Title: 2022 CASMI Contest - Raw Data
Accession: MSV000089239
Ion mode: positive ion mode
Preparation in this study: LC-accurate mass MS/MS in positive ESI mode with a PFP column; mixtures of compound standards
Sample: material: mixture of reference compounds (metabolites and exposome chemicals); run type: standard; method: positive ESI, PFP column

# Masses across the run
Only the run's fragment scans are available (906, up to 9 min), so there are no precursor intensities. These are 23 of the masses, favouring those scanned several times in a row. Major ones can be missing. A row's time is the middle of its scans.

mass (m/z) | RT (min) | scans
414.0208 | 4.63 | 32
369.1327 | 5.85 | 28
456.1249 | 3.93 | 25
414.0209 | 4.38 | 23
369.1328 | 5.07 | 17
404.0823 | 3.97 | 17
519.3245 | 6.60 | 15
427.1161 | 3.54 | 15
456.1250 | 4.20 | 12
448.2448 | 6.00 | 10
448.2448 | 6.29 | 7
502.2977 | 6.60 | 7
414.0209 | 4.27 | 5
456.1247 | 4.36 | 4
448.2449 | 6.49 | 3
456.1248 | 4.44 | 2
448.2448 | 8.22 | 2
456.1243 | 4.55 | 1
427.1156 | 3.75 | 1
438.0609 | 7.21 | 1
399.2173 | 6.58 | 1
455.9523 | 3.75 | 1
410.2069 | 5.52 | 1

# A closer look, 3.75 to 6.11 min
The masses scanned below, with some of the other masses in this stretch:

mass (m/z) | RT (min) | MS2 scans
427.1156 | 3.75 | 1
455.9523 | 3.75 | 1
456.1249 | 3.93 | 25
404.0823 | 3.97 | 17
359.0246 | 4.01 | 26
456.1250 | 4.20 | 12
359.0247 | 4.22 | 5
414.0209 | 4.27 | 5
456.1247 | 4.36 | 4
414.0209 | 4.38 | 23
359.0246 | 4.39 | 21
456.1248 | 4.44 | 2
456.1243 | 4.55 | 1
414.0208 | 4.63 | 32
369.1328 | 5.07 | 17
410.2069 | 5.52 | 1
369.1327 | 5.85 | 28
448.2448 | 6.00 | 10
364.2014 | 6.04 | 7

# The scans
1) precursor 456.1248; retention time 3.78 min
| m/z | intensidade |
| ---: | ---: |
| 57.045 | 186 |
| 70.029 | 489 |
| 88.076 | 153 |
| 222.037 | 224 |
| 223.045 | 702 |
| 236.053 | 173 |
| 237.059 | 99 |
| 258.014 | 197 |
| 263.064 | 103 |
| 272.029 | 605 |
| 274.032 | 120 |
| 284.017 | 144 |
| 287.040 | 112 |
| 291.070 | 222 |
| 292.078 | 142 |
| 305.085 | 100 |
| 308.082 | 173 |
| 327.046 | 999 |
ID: Apafant, C22H22ClN5O2S, [M+H]+, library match (level 2). SMILES Cc1nnc2n1-c1sc(CCC(=O)N3CCOCC3)cc1C(c1ccccc1Cl)=NC2.
Assigned peaks: 57.045: C2H5N2+; 70.029: C3H4NO+; 88.076: C4H10NO+ (*N1CCOCC1); 222.037: C14H8NS+; 223.045: C14H9NS+•; 236.053: C15H10NS+; 258.014: C14H9ClNS+; 263.064: C16H11N2S+; 272.029: C15H11ClNS+; 284.017: C15H9ClN2S+•; 287.040: C15H12ClN2S+; 291.070: C16H11N4S+; 292.078: C16H12N4S+•; 305.085: C17H13N4S+; 308.082: C17H13ClN4+•; 327.046: C16H12ClN4S+ (*Cc1cc2c(s1)-n1c(C)nnc1CN=C2c1ccccc1Cl)

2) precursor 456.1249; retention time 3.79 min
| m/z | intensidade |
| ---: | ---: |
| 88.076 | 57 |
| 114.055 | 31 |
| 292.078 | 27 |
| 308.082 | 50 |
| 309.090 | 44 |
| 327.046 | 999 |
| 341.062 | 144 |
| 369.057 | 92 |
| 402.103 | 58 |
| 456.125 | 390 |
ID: Neutral formula C22H22ClN5O2S ([M+H]+); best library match Apafant, SMILES Cc1nnc2n1-c1sc(CCC(=O)N3CCOCC3)cc1C(c1ccccc1Cl)=NC2.
Assigned peaks: 88.076: C4H10NO+ (*N1CCOCC1); 114.055: C5H8NO2+ (*C(=O)N1CCOCC1); 309.090: C17H14ClN4+; 327.046: C16H12ClN4S+ (*Cc1cc2c(s1)-n1c(C)nnc1CN=C2c1ccccc1Cl); 341.062: C17H14ClN4S+ (*CCc1cc2c(s1)-n1c(C)nnc1CN=C2c1ccccc1Cl); 369.057: C18H14ClN4OS+ (*C(=O)CCc1cc2c(s1)-n1c(C)nnc1CN=C2c1ccccc1Cl); 402.103: C20H21ClN3O2S+ loss of C2H2N2; 456.125: C22H23ClN5O2S+ precursor

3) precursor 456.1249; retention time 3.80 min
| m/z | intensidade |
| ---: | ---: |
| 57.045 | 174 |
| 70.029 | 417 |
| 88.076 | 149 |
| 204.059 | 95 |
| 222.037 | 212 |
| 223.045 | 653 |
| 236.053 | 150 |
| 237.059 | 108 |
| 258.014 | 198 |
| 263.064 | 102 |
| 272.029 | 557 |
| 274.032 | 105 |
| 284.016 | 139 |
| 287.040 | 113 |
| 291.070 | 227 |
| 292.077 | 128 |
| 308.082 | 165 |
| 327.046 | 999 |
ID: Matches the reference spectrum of Apafant. Formula C22H22ClN5O2S, ion [M+H]+, structure Cc1nnc2n1-c1sc(CCC(=O)N3CCOCC3)cc1C(c1ccccc1Cl)=NC2.
Assigned peaks: 57.045: C2H5N2+; 70.029: C3H4NO+; 88.076: C4H10NO+ (*N1CCOCC1); 204.059: C10H10N3S+; 222.037: C14H8NS+; 223.045: C14H9NS+•; 236.053: C15H10NS+; 258.014: C14H9ClNS+; 263.064: C16H11N2S+; 272.029: C15H11ClNS+; 284.016: C15H9ClN2S+•; 287.040: C15H12ClN2S+; 291.070: C16H11N4S+; 292.077: C16H12N4S+•; 308.082: C17H13ClN4+•; 327.046: C16H12ClN4S+ (*Cc1cc2c(s1)-n1c(C)nnc1CN=C2c1ccccc1Cl)

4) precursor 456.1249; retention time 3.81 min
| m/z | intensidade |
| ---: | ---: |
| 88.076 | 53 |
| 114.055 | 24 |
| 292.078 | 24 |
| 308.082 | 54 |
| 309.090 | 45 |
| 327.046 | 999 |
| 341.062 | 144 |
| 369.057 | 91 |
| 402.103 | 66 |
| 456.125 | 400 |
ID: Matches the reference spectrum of Apafant. Formula C22H22ClN5O2S, ion [M+H]+, structure Cc1nnc2n1-c1sc(CCC(=O)N3CCOCC3)cc1C(c1ccccc1Cl)=NC2.
Assigned peaks: 88.076: C4H10NO+ (*N1CCOCC1); 114.055: C5H8NO2+ (*C(=O)N1CCOCC1); 309.090: C17H14ClN4+; 327.046: C16H12ClN4S+ (*Cc1cc2c(s1)-n1c(C)nnc1CN=C2c1ccccc1Cl); 341.062: C17H14ClN4S+ (*CCc1cc2c(s1)-n1c(C)nnc1CN=C2c1ccccc1Cl); 369.057: C18H14ClN4OS+ (*C(=O)CCc1cc2c(s1)-n1c(C)nnc1CN=C2c1ccccc1Cl); 402.103: C20H21ClN3O2S+ loss of C2H2N2; 456.125: C22H23ClN5O2S+ precursor

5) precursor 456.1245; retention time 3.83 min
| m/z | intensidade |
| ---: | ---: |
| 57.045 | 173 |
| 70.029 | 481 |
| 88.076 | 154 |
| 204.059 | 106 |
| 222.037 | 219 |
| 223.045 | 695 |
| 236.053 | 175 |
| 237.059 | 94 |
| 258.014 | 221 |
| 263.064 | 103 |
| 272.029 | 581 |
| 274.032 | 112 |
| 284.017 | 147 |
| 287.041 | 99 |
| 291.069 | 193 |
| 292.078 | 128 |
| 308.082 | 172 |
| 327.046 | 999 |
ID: [M+H]+, C22H22ClN5O2S, c12cc(CCC(=O)N3CCOCC3)sc1-n1c(C)nnc1CN=C2c1ccccc1Cl, Apafant [level 2].
Assigned peaks: 57.045: C2H5N2+; 70.029: C3H4NO+; 88.076: C4H10NO+ (*N1CCOCC1); 204.059: C10H10N3S+; 222.037: C14H8NS+; 223.045: C14H9NS+•; 236.053: C15H10NS+; 258.014: C14H9ClNS+; 263.064: C16H11N2S+; 272.029: C15H11ClNS+; 284.017: C15H9ClN2S+•; 287.041: C15H12ClN2S+; 291.069: C16H11N4S+; 292.078: C16H12N4S+•; 308.082: C17H13ClN4+•; 327.046: C16H12ClN4S+ (*Cc1cc2c(s1)-n1c(C)nnc1CN=C2c1ccccc1Cl)

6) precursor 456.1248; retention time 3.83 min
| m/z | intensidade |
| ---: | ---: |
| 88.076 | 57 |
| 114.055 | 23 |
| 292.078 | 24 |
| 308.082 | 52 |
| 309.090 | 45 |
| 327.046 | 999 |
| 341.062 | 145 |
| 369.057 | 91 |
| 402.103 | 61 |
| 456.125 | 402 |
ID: Apafant, C22H22ClN5O2S, [M+H]+, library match (level 2). SMILES Cc1nnc2n1-c1sc(CCC(=O)N3CCOCC3)cc1C(c1ccccc1Cl)=NC2.
Assigned peaks: 88.076: C4H10NO+ (*N1CCOCC1); 114.055: C5H8NO2+ (*C(=O)N1CCOCC1); 292.078: C18H14NOS+; 309.090: C17H14ClN4+; 327.046: C16H12ClN4S+ (*Cc1cc2c(s1)-n1c(C)nnc1CN=C2c1ccccc1Cl); 341.062: C17H14ClN4S+ (*CCc1cc2c(s1)-n1c(C)nnc1CN=C2c1ccccc1Cl); 369.057: C18H14ClN4OS+ (*C(=O)CCc1cc2c(s1)-n1c(C)nnc1CN=C2c1ccccc1Cl); 402.103: C20H21ClN3O2S+ loss of C2H2N2; 456.125: C22H23ClN5O2S+ precursor

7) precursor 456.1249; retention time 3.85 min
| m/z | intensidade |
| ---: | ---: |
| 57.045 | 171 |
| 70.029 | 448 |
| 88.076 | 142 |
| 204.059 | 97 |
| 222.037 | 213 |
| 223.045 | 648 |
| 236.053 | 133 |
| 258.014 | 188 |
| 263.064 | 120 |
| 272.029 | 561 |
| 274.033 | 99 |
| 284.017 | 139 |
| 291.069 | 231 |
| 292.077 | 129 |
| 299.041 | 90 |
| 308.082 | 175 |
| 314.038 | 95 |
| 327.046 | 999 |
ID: C22H22ClN5O2S, seen as [M+H]+. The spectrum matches Apafant, Cc1nnc2n1-c1sc(CCC(=O)N3CCOCC3)cc1C(c1ccccc1Cl)=NC2 (MSI level 2).
Assigned peaks: 57.045: C2H5N2+; 70.029: C3H4NO+; 88.076: C4H10NO+ (*N1CCOCC1); 204.059: C10H10N3S+; 222.037: C14H8NS+; 223.045: C14H9NS+•; 236.053: C15H10NS+; 258.014: C14H9ClNS+; 263.064: C16H11N2S+; 272.029: C15H11ClNS+; 284.017: C15H9ClN2S+•; 292.077: C16H12N4S+•; 299.041: C16H12ClN2S+; 308.082: C17H13ClN4+•; 327.046: C16H12ClN4S+ (*Cc1cc2c(s1)-n1c(C)nnc1CN=C2c1ccccc1Cl)

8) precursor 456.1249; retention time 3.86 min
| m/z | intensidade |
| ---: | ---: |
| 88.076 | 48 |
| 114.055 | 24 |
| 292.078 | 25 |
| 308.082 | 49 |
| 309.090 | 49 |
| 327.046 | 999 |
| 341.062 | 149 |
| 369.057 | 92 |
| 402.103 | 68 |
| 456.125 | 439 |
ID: [M+H]+ of Apafant (C22H22ClN5O2S); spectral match. C1COCCN1C(=O)CCc1cc2c(s1)-n1c(C)nnc1CN=C2c1ccccc1Cl.
Assigned peaks: 88.076: C4H10NO+ (*N1CCOCC1); 114.055: C5H8NO2+ (*C(=O)N1CCOCC1); 309.090: C17H14ClN4+; 327.046: C16H12ClN4S+ (*Cc1cc2c(s1)-n1c(C)nnc1CN=C2c1ccccc1Cl); 341.062: C17H14ClN4S+ (*CCc1cc2c(s1)-n1c(C)nnc1CN=C2c1ccccc1Cl); 369.057: C18H14ClN4OS+ (*C(=O)CCc1cc2c(s1)-n1c(C)nnc1CN=C2c1ccccc1Cl); 402.103: C20H21ClN3O2S+ loss of C2H2N2; 456.125: C22H23ClN5O2S+ precursor

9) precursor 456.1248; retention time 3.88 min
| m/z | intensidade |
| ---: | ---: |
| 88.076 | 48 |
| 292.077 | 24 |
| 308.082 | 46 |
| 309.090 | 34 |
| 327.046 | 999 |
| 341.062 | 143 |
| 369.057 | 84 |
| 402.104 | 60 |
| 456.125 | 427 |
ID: Level 2: Apafant | C22H22ClN5O2S | [M+H]+ | Cc1nnc2n1-c1sc(CCC(=O)N3CCOCC3)cc1C(c1ccccc1Cl)=NC2.
Assigned peaks: 88.076: C4H10NO+ (*N1CCOCC1); 309.090: C17H14ClN4+; 327.046: C16H12ClN4S+ (*Cc1cc2c(s1)-n1c(C)nnc1CN=C2c1ccccc1Cl); 341.062: C17H14ClN4S+ (*CCc1cc2c(s1)-n1c(C)nnc1CN=C2c1ccccc1Cl); 369.057: C18H14ClN4OS+ (*C(=O)CCc1cc2c(s1)-n1c(C)nnc1CN=C2c1ccccc1Cl); 402.104: C20H21ClN3O2S+ loss of C2H2N2; 456.125: C22H23ClN5O2S+ precursor

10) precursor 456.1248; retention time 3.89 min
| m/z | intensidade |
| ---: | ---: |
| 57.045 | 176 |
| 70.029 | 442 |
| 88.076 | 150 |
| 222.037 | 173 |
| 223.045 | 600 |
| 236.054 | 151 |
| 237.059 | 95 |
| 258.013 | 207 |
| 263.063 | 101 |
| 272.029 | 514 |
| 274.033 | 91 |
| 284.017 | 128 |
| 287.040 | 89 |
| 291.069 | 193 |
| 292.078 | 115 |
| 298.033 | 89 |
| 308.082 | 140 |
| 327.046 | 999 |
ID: Level 2: Apafant | C22H22ClN5O2S | [M+H]+ | Cc1nnc2n1-c1sc(CCC(=O)N3CCOCC3)cc1C(c1ccccc1Cl)=NC2.
Assigned peaks: 57.045: C2H5N2+; 70.029: C3H4NO+; 88.076: C4H10NO+ (*N1CCOCC1); 222.037: C14H8NS+; 223.045: C14H9NS+•; 236.054: C15H10NS+; 258.013: C14H9ClNS+; 263.063: C16H11N2S+; 272.029: C15H11ClNS+; 284.017: C15H9ClN2S+•; 287.040: C15H12ClN2S+; 291.069: C16H11N4S+; 292.078: C16H12N4S+•; 308.082: C17H13ClN4+•; 327.046: C16H12ClN4S+ (*Cc1cc2c(s1)-n1c(C)nnc1CN=C2c1ccccc1Cl)

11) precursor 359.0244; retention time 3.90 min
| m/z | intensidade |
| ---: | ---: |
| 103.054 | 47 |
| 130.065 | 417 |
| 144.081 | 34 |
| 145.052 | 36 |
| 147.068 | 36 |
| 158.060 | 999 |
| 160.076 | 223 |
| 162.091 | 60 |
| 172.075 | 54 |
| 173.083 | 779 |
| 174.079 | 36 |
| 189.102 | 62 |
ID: Fragments with one fitting formula: 130.065 C9H8N+. Tentative formulas, best first: C17H12ClN2O3S+ 0.16.

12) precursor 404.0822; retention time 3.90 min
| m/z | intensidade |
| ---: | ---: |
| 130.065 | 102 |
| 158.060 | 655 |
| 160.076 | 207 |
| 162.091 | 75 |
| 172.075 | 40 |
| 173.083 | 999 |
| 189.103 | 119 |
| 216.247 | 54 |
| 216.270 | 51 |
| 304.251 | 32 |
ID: Fragments with one fitting formula: 162.091 C10H12NO+, 130.065 C9H8N+.

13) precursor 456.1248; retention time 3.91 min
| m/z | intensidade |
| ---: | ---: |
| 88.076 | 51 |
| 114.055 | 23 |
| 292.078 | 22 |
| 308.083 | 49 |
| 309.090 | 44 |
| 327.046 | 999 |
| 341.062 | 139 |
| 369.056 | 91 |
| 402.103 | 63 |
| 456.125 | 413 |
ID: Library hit: Apafant; C22H22ClN5O2S; [M+H]+; Clc1ccccc1C1=NCc2nnc(C)n2-c2sc(CCC(=O)N3CCOCC3)cc21.
Assigned peaks: 88.076: C4H10NO+ (*N1CCOCC1); 114.055: C5H8NO2+ (*C(=O)N1CCOCC1); 292.078: C18H14NOS+; 308.083: C19H15ClNO+; 309.090: C17H14ClN4+; 327.046: C16H12ClN4S+ (*Cc1cc2c(s1)-n1c(C)nnc1CN=C2c1ccccc1Cl); 341.062: C17H14ClN4S+ (*CCc1cc2c(s1)-n1c(C)nnc1CN=C2c1ccccc1Cl); 369.056: C18H14ClN4OS+ (*C(=O)CCc1cc2c(s1)-n1c(C)nnc1CN=C2c1ccccc1Cl); 402.103: C20H21ClN3O2S+ loss of C2H2N2; 456.125: C22H23ClN5O2S+ precursor

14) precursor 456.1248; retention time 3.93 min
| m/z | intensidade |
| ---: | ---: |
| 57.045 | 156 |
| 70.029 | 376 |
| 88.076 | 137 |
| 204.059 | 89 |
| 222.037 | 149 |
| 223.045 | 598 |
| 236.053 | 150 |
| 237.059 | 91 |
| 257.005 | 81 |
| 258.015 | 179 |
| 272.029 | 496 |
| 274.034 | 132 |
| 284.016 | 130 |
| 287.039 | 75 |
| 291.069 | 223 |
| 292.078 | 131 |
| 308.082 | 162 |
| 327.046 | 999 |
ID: [M+H]+, C22H22ClN5O2S, Cc1nnc2n1-c1sc(CCC(=O)N3CCOCC3)cc1C(c1ccccc1Cl)=NC2, Apafant [level 2].
Assigned peaks: 57.045: C2H5N2+; 70.029: C3H4NO+; 88.076: C4H10NO+ (*N1CCOCC1); 204.059: C10H10N3S+; 222.037: C14H8NS+; 223.045: C14H9NS+•; 236.053: C15H10NS+; 258.015: C14H9ClNS+; 272.029: C15H11ClNS+; 284.016: C15H9ClN2S+•; 292.078: C18H14NOS+; 308.082: C17H13ClN4+•; 327.046: C16H12ClN4S+ (*Cc1cc2c(s1)-n1c(C)nnc1CN=C2c1ccccc1Cl)

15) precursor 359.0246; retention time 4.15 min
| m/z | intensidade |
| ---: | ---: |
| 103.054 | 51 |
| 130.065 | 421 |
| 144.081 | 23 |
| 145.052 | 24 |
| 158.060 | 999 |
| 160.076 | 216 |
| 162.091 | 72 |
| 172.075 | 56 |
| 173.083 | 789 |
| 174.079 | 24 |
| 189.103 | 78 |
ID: Fragments with one fitting formula: 130.065 C9H8N+, 103.054 C8H7+. Tentative formulas, best first: C17H12ClN2O3S+ 0.29.

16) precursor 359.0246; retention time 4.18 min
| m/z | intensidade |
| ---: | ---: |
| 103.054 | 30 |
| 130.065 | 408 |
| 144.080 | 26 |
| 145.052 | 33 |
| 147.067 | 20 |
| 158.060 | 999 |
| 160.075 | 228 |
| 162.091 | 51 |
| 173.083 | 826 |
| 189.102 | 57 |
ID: Fragments with one fitting formula: 130.065 C9H8N+. Tentative formulas, best first: C17H12ClN2O3S+ 0.28.

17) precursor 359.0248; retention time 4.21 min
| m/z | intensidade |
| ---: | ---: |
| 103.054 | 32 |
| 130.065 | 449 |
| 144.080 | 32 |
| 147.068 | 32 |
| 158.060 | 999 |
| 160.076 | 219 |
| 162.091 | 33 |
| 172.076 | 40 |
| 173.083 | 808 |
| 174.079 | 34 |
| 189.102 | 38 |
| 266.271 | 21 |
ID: Fragments with one fitting formula: 130.065 C9H8N+. Tentative formulas, best first: C17H12ClN2O3S+ 0.30.

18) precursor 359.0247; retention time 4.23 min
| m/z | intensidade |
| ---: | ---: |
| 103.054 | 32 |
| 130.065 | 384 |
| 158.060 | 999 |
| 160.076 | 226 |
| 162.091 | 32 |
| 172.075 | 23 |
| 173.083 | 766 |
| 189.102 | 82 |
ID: Fragments with one fitting formula: 130.065 C9H8N+. Tentative formulas, best first: C17H12ClN2O3S+ 0.29.

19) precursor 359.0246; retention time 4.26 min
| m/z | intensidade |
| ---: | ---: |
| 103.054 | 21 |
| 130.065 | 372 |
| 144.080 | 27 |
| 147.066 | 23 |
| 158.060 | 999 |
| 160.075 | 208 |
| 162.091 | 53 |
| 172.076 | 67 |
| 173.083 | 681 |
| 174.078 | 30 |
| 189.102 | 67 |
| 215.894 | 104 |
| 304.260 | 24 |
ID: Fragments with one fitting formula: 130.065 C9H8N+. Tentative formulas, best first: C17H12ClN2O3S+ 0.29.

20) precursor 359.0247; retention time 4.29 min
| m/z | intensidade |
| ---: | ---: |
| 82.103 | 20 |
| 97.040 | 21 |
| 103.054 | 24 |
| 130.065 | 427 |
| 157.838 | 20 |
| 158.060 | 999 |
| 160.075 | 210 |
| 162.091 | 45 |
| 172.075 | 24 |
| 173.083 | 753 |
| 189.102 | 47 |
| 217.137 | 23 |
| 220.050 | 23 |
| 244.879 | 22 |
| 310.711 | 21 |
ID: Fragments with one fitting formula: 130.065 C9H8N+. Tentative formulas, best first: C17H12ClN2O3S+ 0.29.

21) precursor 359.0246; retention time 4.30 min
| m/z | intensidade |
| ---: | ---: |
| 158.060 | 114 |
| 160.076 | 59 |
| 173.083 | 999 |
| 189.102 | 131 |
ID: Fragments with one fitting formula: 158.060 C10H8NO+. Tentative formulas, best first: C17H12ClN2O3S+ 0.21.

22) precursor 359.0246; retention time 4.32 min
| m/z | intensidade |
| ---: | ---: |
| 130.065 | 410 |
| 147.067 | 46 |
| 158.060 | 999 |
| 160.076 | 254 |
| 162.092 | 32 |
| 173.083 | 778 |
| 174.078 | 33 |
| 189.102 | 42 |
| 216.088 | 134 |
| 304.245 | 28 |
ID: Fragments with one fitting formula: 130.065 C9H8N+. Tentative formulas, best first: C17H12ClN2O3S+ 0.27.

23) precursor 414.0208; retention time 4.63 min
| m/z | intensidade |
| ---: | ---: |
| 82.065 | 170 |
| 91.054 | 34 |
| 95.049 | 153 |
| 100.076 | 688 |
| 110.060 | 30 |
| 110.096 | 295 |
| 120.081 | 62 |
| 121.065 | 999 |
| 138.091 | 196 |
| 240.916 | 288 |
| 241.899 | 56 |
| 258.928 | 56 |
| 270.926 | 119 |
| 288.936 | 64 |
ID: [M+H]+, C16H17BrClN3O3, C1(CC(=O)Cn2cnc3cc(Br)c(Cl)cc3c2=O)NCCCC1O, Halofuginone [level 2].
Assigned peaks: 82.065: C5H8N+; 91.054: C7H7+; 95.049: C6H7O+; 100.076: C5H10NO+ (*C1NCCCC1O); 110.060: C6H8NO+; 110.096: C7H12N+; 120.081: C8H10N+; 121.065: C8H9O+; 138.091: C8H12NO+; 240.916: C8H3BrClN2+; 258.928: C8H5BrClN2O+ (*n1cnc2cc(Br)c(Cl)cc2c1=O); 270.926: C9H5BrClN2O+ (*Cn1cnc2cc(Br)c(Cl)cc2c1=O)

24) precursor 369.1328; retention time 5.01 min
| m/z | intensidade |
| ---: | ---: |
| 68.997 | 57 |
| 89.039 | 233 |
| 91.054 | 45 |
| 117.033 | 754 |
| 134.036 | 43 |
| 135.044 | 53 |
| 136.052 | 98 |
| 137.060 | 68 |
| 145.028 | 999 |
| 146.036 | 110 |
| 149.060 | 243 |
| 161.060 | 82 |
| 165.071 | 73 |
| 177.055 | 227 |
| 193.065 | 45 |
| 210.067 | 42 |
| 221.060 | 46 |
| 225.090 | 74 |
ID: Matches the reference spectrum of curcumin. Formula C21H20O6, ion [M+H]+, structure COc1cc(C=CC(=O)CC(=O)C=Cc2ccc(O)c(OC)c2)ccc1O. Alternative with the same formula: COc1cc(C=CC(=O)C=C(O)C=Cc2ccc(O)c(OC)c2)ccc1O.
Assigned peaks: 68.997: C3HO2+; 89.039: C7H5+; 91.054: C7H7+; 117.033: C8H5O+; 135.044: C8H7O2+; 137.060: C8H9O2+; 145.028: C9H5O2+; 146.036: C9H6O2+•; 149.060: C9H9O2+; 161.060: C10H9O2+; 165.071: C13H9+; 177.055: C10H9O3+; 193.065: C14H9O+; 221.060: C15H9O2+

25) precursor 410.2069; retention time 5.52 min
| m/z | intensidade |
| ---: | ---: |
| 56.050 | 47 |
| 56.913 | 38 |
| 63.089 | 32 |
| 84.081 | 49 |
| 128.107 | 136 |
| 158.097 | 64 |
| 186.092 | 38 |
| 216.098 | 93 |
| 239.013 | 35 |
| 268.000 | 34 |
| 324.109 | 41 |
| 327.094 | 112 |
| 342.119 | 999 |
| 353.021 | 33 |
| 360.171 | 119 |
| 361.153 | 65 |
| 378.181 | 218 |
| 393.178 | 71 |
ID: Best ion formula, uncertain: C23H28N3O4+. Another ion of the same compound would help confirm this. Some main peaks are unassigned, so the spectrum may be mixed.

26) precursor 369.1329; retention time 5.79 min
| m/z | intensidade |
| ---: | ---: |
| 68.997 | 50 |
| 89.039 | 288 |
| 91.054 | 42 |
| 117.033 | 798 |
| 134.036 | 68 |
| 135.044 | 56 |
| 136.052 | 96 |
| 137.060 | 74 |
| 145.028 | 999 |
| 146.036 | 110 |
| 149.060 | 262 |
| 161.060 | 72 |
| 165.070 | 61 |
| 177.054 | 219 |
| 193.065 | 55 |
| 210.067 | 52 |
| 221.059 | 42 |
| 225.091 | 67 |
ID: [M+H]+, C21H20O6, COc1cc(C=CC(=O)CC(=O)C=Cc2ccc(O)c(OC)c2)ccc1O, curcumin [level 2] Alternative with the same formula: COc1cc(C=CC(=O)C=C(O)C=Cc2ccc(O)c(OC)c2)ccc1O.
Assigned peaks: 68.997: C3HO2+; 89.039: C7H5+; 91.054: C7H7+; 117.033: C8H5O+; 135.044: C8H7O2+; 137.060: C8H9O2+; 145.028: C9H5O2+; 146.036: C9H6O2+•; 149.060: C9H9O2+; 161.060: C10H9O2+; 165.070: C13H9+; 177.054: C10H9O3+; 193.065: C14H9O+; 221.059: C15H9O2+

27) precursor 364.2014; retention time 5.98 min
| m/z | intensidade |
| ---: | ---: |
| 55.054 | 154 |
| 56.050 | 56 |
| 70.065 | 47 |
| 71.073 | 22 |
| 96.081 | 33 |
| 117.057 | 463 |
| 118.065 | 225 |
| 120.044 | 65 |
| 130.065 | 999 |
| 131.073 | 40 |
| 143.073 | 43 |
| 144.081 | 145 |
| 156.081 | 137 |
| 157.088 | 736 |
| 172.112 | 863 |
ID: [M+H]+, C22H25N3O2, CC(C)(Cc1c[nH]c2ccccc12)NCC(O)COc1ccccc1C#N, Bucindolol [level 2].
Assigned peaks: 55.054: C4H7+; 56.050: C3H6N+; 70.065: C4H8N+; 96.081: C6H10N+; 117.057: C8H7N+•; 120.044: C7H6NO+ (*Oc1ccccc1C#N); 130.065: C9H8N+ indolylmethyl (quinolinium); 144.081: C10H10N+; 156.081: C11H10N+; 157.088: C11H11N+•; 172.112: C12H14N+ (*C(C)(C)Cc1c[nH]c2ccccc12)

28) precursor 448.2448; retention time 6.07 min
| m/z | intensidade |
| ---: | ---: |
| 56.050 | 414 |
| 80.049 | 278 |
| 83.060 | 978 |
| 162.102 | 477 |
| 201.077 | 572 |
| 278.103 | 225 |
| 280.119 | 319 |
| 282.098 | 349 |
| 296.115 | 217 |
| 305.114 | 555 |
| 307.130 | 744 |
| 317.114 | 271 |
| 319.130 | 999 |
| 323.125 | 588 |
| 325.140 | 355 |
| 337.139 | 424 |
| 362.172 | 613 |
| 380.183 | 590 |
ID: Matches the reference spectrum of Palbociclib. Formula C24H29N7O2, ion [M+H]+, structure CC(=O)c1c(C)c2cnc(Nc3ccc(N4CCNCC4)cn3)nc2n(C2CCCC2)c1=O.
Assigned peaks: 56.050: C3H6N+; 80.049: C5H6N+; 83.060: C4H7N2+; 162.102: C9H12N3+ (*c1ccc(N2CCNCC2)cn1); 201.077: C10H9N4O+; 278.103: C15H12N5O+; 280.119: C15H14N5O+; 282.098: C14H12N5O2+; 296.115: C15H14N5O2+; 305.114: C16H13N6O+; 307.130: C16H15N6O+; 317.114: C17H13N6O+; 319.130: C17H15N6O+; 323.125: C16H15N6O2+; 325.140: C16H17N6O2+; 362.172: C19H20N7O+ loss of C5H10O; 380.183: C19H22N7O2+ loss of C5H8

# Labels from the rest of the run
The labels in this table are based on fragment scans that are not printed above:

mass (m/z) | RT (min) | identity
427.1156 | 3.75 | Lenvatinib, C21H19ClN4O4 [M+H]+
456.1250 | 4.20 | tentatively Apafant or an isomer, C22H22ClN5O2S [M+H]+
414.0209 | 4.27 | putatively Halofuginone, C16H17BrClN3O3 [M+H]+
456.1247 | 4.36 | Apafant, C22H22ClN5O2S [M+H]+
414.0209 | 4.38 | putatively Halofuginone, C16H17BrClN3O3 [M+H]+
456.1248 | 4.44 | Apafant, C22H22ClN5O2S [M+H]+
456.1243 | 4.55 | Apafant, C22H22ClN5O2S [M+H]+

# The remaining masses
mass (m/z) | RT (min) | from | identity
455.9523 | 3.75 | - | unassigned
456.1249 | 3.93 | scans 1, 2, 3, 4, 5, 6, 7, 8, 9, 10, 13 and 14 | putatively Apafant, C22H22ClN5O2S [M+H]+
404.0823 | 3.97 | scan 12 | unassigned
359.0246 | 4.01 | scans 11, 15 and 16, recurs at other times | unassigned (perhaps background, or a peak's tail)
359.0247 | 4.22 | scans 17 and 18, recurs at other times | unassigned (perhaps background, or a peak's tail)
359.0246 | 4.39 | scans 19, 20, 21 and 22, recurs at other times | unassigned (perhaps background, or a peak's tail)
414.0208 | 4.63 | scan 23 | putatively Halofuginone, C16H17BrClN3O3 [M+H]+
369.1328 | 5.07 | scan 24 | putatively curcumin or an isomer, C21H20O6 [M+H]+
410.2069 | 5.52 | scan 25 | tentatively C23H28N3O4+ (the spectrum may be mixed)
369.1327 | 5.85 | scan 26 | putatively curcumin or an isomer, C21H20O6 [M+H]+
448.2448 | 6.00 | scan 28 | putatively Palbociclib, C24H29N7O2 [M+H]+
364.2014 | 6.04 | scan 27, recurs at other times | putatively Bucindolol, C22H25N3O2 [M+H]+ (perhaps background, or a peak's tail)